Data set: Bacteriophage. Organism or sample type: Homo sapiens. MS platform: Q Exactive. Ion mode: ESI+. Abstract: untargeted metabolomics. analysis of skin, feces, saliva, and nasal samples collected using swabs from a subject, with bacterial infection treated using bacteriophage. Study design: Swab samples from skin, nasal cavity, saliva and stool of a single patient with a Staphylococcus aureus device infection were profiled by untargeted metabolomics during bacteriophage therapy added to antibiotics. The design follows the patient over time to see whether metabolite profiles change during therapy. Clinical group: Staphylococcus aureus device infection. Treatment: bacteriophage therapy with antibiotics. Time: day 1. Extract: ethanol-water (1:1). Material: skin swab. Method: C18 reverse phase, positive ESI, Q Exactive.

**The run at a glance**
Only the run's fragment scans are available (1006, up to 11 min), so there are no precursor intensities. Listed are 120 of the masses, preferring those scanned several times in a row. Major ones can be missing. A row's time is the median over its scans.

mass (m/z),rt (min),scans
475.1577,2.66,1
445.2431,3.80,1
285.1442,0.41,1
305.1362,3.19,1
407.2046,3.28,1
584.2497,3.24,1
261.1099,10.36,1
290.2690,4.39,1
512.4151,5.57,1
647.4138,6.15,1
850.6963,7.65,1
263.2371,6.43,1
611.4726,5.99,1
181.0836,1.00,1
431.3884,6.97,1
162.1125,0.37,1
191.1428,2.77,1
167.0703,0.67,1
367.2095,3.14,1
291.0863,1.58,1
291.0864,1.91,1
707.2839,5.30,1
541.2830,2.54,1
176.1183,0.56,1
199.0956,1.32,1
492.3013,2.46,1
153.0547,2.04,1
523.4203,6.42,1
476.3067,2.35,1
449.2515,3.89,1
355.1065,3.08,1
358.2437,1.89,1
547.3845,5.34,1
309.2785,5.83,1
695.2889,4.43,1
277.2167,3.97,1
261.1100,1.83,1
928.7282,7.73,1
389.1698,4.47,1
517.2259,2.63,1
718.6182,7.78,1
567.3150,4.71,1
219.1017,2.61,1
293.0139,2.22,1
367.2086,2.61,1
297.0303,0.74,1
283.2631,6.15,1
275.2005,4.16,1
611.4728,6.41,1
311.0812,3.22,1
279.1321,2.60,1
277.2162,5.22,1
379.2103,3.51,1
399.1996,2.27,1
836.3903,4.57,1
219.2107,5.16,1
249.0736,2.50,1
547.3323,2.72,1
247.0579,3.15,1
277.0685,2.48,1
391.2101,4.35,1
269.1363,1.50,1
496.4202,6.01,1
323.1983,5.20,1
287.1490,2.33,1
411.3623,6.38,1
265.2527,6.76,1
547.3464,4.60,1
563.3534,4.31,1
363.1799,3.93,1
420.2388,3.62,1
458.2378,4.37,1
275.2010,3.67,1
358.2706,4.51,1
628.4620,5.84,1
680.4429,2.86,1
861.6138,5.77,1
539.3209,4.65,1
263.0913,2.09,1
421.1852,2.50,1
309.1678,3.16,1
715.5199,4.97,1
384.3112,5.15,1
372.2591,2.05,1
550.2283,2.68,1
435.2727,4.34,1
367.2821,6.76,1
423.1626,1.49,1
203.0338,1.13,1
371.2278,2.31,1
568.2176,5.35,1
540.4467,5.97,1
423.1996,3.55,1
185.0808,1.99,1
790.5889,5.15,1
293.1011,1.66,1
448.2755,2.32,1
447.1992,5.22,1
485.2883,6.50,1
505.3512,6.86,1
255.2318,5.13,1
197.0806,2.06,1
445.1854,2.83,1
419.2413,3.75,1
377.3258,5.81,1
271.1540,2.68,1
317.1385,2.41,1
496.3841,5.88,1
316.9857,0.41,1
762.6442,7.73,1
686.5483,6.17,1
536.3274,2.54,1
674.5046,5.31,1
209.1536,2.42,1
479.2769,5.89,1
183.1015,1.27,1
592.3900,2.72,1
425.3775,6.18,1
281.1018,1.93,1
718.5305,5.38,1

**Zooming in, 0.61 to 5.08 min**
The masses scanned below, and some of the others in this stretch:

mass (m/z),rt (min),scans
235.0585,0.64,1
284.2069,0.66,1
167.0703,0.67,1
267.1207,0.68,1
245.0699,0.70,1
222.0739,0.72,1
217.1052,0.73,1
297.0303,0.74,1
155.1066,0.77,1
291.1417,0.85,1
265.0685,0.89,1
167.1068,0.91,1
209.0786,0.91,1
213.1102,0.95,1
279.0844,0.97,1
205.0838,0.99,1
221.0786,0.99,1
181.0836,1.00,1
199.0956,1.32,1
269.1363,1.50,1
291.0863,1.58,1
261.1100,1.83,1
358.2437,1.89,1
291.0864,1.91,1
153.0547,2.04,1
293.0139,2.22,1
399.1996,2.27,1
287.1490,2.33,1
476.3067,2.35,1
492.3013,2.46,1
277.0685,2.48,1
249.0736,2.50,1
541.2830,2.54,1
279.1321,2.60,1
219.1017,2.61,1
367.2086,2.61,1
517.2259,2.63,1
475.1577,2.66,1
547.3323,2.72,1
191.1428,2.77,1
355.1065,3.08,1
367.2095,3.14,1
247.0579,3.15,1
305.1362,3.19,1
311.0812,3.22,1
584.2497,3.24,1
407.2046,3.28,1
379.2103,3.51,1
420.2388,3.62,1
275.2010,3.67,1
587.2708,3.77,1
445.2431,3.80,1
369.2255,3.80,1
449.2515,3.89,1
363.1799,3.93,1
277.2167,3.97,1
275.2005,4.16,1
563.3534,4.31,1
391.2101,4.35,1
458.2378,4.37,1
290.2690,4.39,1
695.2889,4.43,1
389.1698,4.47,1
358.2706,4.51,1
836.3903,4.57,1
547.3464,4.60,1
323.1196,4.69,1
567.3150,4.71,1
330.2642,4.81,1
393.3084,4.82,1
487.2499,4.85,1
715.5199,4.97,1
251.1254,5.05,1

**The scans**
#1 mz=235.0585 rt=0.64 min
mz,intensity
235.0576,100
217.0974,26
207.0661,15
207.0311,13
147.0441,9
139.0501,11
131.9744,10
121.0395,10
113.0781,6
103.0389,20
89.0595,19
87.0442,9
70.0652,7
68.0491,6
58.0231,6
Low-mass fragments fit 139.0501 C6H7N2O2+, 103.0389 C4H7O3+, 89.0595 C4H9O2+, 87.0442 C4H7O2+, 70.0652 C4H8N+, 68.0491 C4H6N+. No formula scored well. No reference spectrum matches.

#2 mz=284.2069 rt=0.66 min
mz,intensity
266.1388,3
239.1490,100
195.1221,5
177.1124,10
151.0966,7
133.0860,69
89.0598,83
Tentatively 3,6,9,12,15-Pentaoxaheptadecan-1-ol, CCOCCOCCOCCOCCOCCO (C12H26O6, [M+NH4]+). Likely class: Organooxygen compounds.
Peaks:
- 89.0598: C4H9O2+
- 133.0860: C6H13O3+
- 151.0966: C6H15O4+
- 195.1221: C8H19O5+ (loss of C4H11NO)
- 239.1490: C10H23O6+ (loss of C2H7N)
Chance of each structure for C12H26O6 [M+NH4]+:
- 3,6,9,12,15-Pentaoxaheptadecan-1-ol, CCOCCOCCOCCOCCOCCO 0.55
- other 0.45

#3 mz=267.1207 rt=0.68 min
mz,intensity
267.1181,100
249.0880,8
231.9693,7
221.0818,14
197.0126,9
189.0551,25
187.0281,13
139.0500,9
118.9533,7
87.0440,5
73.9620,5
Low-mass fragments fit 87.0440 C4H7O2+. No formula scored well. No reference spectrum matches.

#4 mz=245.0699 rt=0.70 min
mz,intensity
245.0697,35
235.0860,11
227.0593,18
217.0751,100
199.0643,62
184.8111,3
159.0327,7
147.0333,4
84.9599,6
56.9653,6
Reads as metal adduct ion.

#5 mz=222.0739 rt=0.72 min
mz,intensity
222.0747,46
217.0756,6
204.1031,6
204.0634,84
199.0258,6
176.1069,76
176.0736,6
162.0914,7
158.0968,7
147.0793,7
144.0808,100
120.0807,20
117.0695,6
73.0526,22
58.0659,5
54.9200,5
Precursor loses H2O to 204.0634. Low-mass fragments fit 120.0807 C8H10N+, 117.0695 C9H9+. No formula scored well. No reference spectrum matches.

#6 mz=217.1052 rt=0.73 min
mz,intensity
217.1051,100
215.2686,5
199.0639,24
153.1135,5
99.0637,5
Tentative composition C13H14NO2+. The selected precursor is its M+1 isotope peak.

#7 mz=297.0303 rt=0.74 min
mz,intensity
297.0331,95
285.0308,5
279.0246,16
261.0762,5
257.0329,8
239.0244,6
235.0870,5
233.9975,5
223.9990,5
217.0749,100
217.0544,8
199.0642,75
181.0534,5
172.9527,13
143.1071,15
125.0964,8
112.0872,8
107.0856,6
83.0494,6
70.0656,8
Low-mass fragments fit 83.0494 C5H7O+, 70.0656 C4H8N+. No formula scored well. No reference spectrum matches.

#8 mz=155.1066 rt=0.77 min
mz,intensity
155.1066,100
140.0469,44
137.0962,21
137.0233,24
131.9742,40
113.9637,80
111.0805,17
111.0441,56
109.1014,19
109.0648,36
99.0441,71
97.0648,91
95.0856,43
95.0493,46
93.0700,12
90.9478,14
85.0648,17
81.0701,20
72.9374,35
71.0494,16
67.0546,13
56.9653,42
Likely formula C9H14O2 ([M+H]+, ion C9H15O2+).
Peaks:
- 67.0546: C5H7+ (loss of C4H8O2)
- 71.0494: C4H7O+ (loss of C5H8O)
- 81.0701: C6H9+ (loss of C3H6O2)
- 85.0648: C5H9O+ (loss of C4H6O)
- 93.0700: C7H9+ (loss of C2H6O2)
- 95.0493: C6H7O+ (loss of C3H8O)
- 95.0856: C7H11+ (loss of C2H4O2)
- 97.0648: C6H9O+ (loss of C3H6O)
- 99.0441: C5H7O2+ (loss of C4H8)
- 109.0648: C7H9O+ (loss of C2H6O)
- 109.1014: C8H13+ (loss of CH2O2)
- 111.0441: C6H7O2+ (loss of C3H8)
- 111.0805: C7H11O+ (loss of C2H4O)
- 137.0962: C9H13O+ (loss of H2O)
- 155.1066: C9H15O2+ precursor

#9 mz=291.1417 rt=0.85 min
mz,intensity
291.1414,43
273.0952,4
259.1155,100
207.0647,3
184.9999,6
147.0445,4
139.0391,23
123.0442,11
Precursor loses CH4O to 259.1155. Low-mass fragments fit 123.0442 C7H7O2+. Ranked ion formulas (unconfirmed): C11H24NaO7+, score 0.19. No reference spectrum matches.

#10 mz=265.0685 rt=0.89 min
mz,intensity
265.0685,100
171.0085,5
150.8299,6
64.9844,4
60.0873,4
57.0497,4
Composition C11H14NaO6+; not identified further. Another ion of the same compound would help confirm this.

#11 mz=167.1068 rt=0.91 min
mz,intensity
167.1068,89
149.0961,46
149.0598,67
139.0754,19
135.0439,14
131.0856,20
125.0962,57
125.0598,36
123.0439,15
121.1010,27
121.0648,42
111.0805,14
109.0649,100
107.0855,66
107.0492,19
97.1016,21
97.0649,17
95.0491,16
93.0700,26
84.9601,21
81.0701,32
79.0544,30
Likely formula C10H14O2 ([M+H]+, ion C10H15O2+).
Peaks:
- 79.0544: C6H7+ (loss of C4H8O2)
- 81.0701: C6H9+ (loss of C4H6O2)
- 93.0700: C7H9+ (loss of C3H6O2)
- 95.0491: C6H7O+ (loss of C4H8O)
- 97.0649: C6H9O+ (loss of C4H6O)
- 97.1016: C7H13+ (loss of C3H2O2)
- 107.0492: C7H7O+ (loss of C3H8O)
- 107.0855: C8H11+ (loss of C2H4O2)
- 109.0649: C7H9O+ (loss of C3H6O)
- 111.0805: C7H11O+ (loss of C3H4O)
- 121.0648: C8H9O+ (loss of C2H6O)
- 121.1010: C9H13+ (loss of CH2O2)
- 123.0439: C7H7O2+ (loss of C3H8)
- 125.0598: C7H9O2+ (loss of C3H6)
- 125.0962: C8H13O+ (loss of C2H2O)
- 131.0856: C10H11+ (loss of 2 H2O)
- 139.0754: C8H11O2+ (loss of C2H4)
- 149.0961: C10H13O+ (loss of H2O)
- 167.1068: C10H15O2+ precursor

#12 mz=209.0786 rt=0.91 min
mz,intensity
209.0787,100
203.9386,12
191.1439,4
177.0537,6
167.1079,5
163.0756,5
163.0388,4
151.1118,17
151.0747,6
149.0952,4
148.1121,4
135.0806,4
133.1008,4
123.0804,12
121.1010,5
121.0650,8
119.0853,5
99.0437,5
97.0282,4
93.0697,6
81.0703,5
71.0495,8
Tentative composition C9H14NaO4+.
Peaks:
- 71.0495: C4H7O+
- 81.0703: C6H9+
- 93.0697: C7H9+
- 97.0282: C5H5O2+
- 99.0437: C5H7O2+
- 121.0650: C8H9O+
- 123.0804: C8H11O+ (loss of CH3NaO3)
- 135.0806: C9H11O+
- 151.0747: C9H11O2+
- 209.0787: C9H14NaO4+ precursor

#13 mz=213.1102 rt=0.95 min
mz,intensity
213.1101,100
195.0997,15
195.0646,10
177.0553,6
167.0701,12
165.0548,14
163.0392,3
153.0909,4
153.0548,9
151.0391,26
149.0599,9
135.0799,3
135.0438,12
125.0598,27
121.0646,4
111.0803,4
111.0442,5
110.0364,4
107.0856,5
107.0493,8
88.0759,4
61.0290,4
Precursor loses H2O to 195.0997. Low-mass fragments fit 153.0548 C8H9O3+, 121.0646 C8H9O+, 111.0803 C7H11O+, 88.0759 C4H10NO+. No formula scored well. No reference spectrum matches.

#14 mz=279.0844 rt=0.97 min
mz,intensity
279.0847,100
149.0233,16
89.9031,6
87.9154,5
Tentative composition C12H16NaO6+. A better scan would help confirm this.
Peaks:
- 149.0233: C8H5O3+
- 279.0847: C12H16NaO6+ precursor

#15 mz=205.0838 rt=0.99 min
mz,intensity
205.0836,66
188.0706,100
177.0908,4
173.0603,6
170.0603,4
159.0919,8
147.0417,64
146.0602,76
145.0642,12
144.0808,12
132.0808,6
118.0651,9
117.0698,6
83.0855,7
Tentative composition C10H14NaO3+. A better scan would help confirm this. Some main peaks are unassigned, so the spectrum may be mixed.

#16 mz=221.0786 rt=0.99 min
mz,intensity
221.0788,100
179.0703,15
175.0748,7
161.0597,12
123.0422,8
Tentative composition C10H14NaO4+. A better scan would help confirm this.
Peaks:
- 123.0422: C5H8NaO2+ (loss of C5H6O2)
- 161.0597: C10H9O2+
- 179.0703: C10H11O3+
- 221.0788: C10H14NaO4+ precursor

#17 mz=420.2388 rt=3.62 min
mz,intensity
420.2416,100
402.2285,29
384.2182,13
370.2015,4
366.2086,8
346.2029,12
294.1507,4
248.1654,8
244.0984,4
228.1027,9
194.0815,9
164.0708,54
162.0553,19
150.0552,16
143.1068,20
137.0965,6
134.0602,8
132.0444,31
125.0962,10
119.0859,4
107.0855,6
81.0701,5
Precursor loses H2O to 402.2285, 2 H2O to 384.2182. Low-mass fragments fit 143.1068 C8H15O2+, 137.0965 C9H13O+, 125.0962 C8H13O+, 119.0859 C9H11+, 107.0855 C8H11+, 81.0701 C6H9+. Ranked ion formulas (unconfirmed): C18H39NNaO6S+, score 0.11. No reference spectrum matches.

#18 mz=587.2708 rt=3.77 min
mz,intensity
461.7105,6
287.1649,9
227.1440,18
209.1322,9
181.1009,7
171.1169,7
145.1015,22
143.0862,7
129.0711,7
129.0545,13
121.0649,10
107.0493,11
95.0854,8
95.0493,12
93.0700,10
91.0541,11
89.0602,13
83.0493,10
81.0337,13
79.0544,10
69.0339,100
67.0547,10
Likely formula C28H42O13 ([M+H]+, ion C28H43O13+).
Peaks:
- 67.0547: C5H7+
- 69.0339: C4H5O+
- 79.0544: C6H7+
- 81.0337: C5H5O+
- 83.0493: C5H7O+
- 89.0602: C4H9O2+
- 91.0541: C7H7+
- 93.0700: C7H9+
- 95.0493: C6H7O+
- 95.0854: C7H11+
- 107.0493: C7H7O+
- 121.0649: C8H9O+
- 129.0545: C6H9O3+
- 143.0862: C11H11+
- 145.1015: C11H13+
- 171.1169: C13H15+
- 181.1009: C14H13+
- 209.1322: C16H17+
- 227.1440: C16H19O+
- 287.1649: C18H23O3+

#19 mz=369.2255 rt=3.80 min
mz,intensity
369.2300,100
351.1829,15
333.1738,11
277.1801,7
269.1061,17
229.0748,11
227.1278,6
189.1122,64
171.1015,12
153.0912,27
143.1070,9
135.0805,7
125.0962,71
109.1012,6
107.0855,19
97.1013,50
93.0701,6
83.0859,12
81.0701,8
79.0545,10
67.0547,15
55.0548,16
Low-mass fragments fit 171.1015 C9H15O3+, 153.0912 C9H13O2+, 143.1070 C8H15O2+, 135.0805 C9H11O+, 125.0962 C8H13O+, 109.1012 C8H13+, 107.0855 C8H11+, 97.1013 C7H13+, 93.0701 C7H9+, 83.0859 C6H11+, 81.0701 C6H9+, 79.0545 C6H7+, 67.0547 C5H7+. No formula scored well. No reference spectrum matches.

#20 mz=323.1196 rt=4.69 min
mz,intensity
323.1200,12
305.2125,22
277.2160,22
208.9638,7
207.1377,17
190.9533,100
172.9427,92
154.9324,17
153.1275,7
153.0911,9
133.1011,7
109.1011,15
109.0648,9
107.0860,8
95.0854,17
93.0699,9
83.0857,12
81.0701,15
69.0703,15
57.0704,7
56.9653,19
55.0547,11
Low-mass fragments fit 153.0911 C9H13O2+, 133.1011 C10H13+, 109.1011 C8H13+, 109.0648 C7H9O+, 107.0860 C8H11+, 95.0854 C7H11+, 93.0699 C7H9+, 83.0857 C6H11+, 81.0701 C6H9+, 69.0703 C5H9+, 57.0704 C4H9+, 55.0547 C4H7+. No formula scored well. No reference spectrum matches.

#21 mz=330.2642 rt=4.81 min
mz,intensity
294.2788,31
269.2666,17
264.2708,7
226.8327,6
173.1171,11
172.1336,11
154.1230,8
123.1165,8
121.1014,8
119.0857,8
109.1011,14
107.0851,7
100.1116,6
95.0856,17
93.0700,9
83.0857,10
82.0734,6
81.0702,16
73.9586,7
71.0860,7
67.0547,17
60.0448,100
Likely formula C18H35NO4 ([M+H]+, ion C18H36NO4+).
Peaks:
- 60.0448: C2H6NO+
- 67.0547: C5H7+
- 71.0860: C5H11+
- 81.0702: C6H9+
- 83.0857: C6H11+
- 93.0700: C7H9+
- 95.0856: C7H11+
- 100.1116: C6H14N+
- 107.0851: C8H11+
- 109.1011: C8H13+
- 119.0857: C9H11+
- 121.1014: C9H13+
- 123.1165: C9H15+
- 154.1230: C9H16NO+
- 172.1336: C9H18NO2+
- 173.1171: C9H17O3+

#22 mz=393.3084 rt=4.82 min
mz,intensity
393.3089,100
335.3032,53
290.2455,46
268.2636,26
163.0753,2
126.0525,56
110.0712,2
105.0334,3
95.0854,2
[M+Na]+ of C21H42N2O3; probably Myristamidopropyl betaine, CCCCCCCCCCCCCC(=O)NCCC[N+](C)(C)CC(=O)[O-] or a near isomer. Likely class: Carboxylic acids and derivatives.
Peaks:
- 105.0334: C7H5O+
- 126.0525: C4H9NNaO2+
- 268.2636: C17H34NO+
- 290.2455: C17H33NNaO+
- 335.3032: C19H40N2NaO+ (loss of C2H2O2)
- 393.3089: C21H42N2NaO3+ precursor

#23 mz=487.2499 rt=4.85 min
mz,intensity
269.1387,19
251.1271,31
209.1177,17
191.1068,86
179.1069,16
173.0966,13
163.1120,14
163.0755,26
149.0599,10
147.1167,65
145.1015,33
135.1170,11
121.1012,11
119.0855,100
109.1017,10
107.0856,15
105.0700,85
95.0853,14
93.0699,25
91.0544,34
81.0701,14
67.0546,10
Low-mass fragments fit 163.1120 C11H15O+, 147.1167 C11H15+, 145.1015 C11H13+, 135.1170 C10H15+, 121.1012 C9H13+, 119.0855 C9H11+, 109.1017 C8H13+, 107.0856 C8H11+, 105.0700 C8H9+, 95.0853 C7H11+, 93.0699 C7H9+, 91.0544 C7H7+, 81.0701 C6H9+, 67.0546 C5H7+. No formula scored well. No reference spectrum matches.

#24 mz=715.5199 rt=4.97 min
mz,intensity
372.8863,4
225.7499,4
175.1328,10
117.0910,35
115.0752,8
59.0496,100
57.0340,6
[M+H]+ of C36H74O13, probably PPG (12), CC(O)COC(C)COC(C)COC(C)COC(C)COC(C)COC(C)COC(C)COC(C)COC(C)COC(C)COC(C)CO. Likely class: Organooxygen compounds.
Peaks:
- 57.0340: C3H5O+
- 59.0496: C3H7O+
- 115.0752: C6H11O2+
- 117.0910: C6H13O2+
- 175.1328: C9H19O3+
Chance of each structure for C36H74O13 [M+H]+:
- PPG (12), CC(O)COC(C)COC(C)COC(C)COC(C)COC(C)COC(C)COC(C)COC(C)COC(C)COC(C)COC(C)CO 0.82
- other 0.18

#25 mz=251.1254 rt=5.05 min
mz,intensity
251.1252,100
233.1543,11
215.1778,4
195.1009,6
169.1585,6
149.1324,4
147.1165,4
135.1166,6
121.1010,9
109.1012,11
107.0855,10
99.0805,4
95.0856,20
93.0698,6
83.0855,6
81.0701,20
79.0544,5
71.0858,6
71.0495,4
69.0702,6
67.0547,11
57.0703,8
Likely formula C12H20O4 ([M+Na]+, ion C12H20NaO4+).
Peaks:
- 57.0703: C4H9+
- 67.0547: C5H7+
- 69.0702: C5H9+
- 71.0495: C4H7O+
- 71.0858: C5H11+
- 79.0544: C6H7+
- 81.0701: C6H9+
- 83.0855: C6H11+
- 93.0698: C7H9+
- 95.0856: C7H11+
- 99.0805: C6H11O+
- 107.0855: C8H11+
- 109.1012: C8H13+
- 121.1010: C9H13+
- 135.1166: C10H15+
- 147.1165: C11H15+
- 149.1324: C11H17+
- 195.1009: C11H15O3+
- 251.1252: C12H20NaO4+ precursor

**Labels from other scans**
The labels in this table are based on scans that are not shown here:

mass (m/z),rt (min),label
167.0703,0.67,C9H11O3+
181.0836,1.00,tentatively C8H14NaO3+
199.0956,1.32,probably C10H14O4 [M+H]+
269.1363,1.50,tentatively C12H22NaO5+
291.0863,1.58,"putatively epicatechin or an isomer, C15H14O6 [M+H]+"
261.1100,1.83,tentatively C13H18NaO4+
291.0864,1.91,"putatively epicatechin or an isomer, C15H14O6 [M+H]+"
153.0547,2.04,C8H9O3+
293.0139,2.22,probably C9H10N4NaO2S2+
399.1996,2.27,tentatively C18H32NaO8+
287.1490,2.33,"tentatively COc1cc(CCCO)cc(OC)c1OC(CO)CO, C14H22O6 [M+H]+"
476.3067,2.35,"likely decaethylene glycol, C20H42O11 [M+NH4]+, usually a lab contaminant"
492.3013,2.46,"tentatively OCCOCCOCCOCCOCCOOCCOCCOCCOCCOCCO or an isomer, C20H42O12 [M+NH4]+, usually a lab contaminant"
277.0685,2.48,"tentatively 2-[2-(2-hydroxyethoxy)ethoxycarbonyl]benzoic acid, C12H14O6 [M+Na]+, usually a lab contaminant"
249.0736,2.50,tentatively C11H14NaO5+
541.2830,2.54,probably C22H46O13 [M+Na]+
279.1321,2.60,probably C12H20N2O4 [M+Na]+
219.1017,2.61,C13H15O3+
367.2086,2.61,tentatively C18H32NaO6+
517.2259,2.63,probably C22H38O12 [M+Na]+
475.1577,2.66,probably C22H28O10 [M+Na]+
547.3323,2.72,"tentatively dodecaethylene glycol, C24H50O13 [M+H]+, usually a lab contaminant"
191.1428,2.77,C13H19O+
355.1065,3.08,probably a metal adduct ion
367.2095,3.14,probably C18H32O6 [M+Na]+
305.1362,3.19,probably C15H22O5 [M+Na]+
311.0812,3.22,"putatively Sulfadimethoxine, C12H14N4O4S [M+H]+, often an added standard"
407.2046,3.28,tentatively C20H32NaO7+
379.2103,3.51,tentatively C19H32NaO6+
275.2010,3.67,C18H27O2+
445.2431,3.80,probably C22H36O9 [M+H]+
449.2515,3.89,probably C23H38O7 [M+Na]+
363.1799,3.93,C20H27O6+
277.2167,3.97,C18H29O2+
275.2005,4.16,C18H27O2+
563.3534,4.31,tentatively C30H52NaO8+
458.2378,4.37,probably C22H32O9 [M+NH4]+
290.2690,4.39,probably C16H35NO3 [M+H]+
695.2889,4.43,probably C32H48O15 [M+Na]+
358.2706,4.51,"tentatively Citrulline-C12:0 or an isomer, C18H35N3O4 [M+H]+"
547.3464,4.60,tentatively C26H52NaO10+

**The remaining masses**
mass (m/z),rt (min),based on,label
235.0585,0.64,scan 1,no label
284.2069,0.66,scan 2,"tentatively 3,6,9,12,15-Pentaoxaheptadecan-1-ol, C12H26O6 [M+NH4]+, usually a lab contaminant"
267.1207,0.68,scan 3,no label
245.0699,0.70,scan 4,probably a metal adduct ion
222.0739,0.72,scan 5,no label
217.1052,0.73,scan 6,perhaps an isotope peak of C13H14NO2+
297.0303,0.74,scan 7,no label
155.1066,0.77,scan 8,probably C9H14O2 [M+H]+
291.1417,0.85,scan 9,no label
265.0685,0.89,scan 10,probably C11H14NaO6+
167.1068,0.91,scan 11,probably C10H14O2 [M+H]+
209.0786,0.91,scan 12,tentatively C9H14NaO4+
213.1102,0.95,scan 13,no label
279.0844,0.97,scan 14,tentatively C12H16NaO6+
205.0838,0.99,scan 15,tentatively C10H14NaO3+ (the spectrum may be mixed)
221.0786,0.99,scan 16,tentatively C10H14NaO4+
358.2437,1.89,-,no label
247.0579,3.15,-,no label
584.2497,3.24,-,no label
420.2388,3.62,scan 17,no label
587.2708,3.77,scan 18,probably C28H42O13 [M+H]+
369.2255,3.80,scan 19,no label
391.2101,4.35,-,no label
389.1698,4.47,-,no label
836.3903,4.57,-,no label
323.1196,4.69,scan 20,no label
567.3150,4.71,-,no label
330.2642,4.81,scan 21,probably C18H35NO4 [M+H]+
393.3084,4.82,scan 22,"likely Myristamidopropyl betaine or an isomer, C21H42N2O3 [M+Na]+, usually a lab contaminant"
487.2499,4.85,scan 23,no label
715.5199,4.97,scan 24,"likely PPG (12), C36H74O13 [M+H]+, usually a lab contaminant"
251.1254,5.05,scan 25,probably C12H20O4 [M+Na]+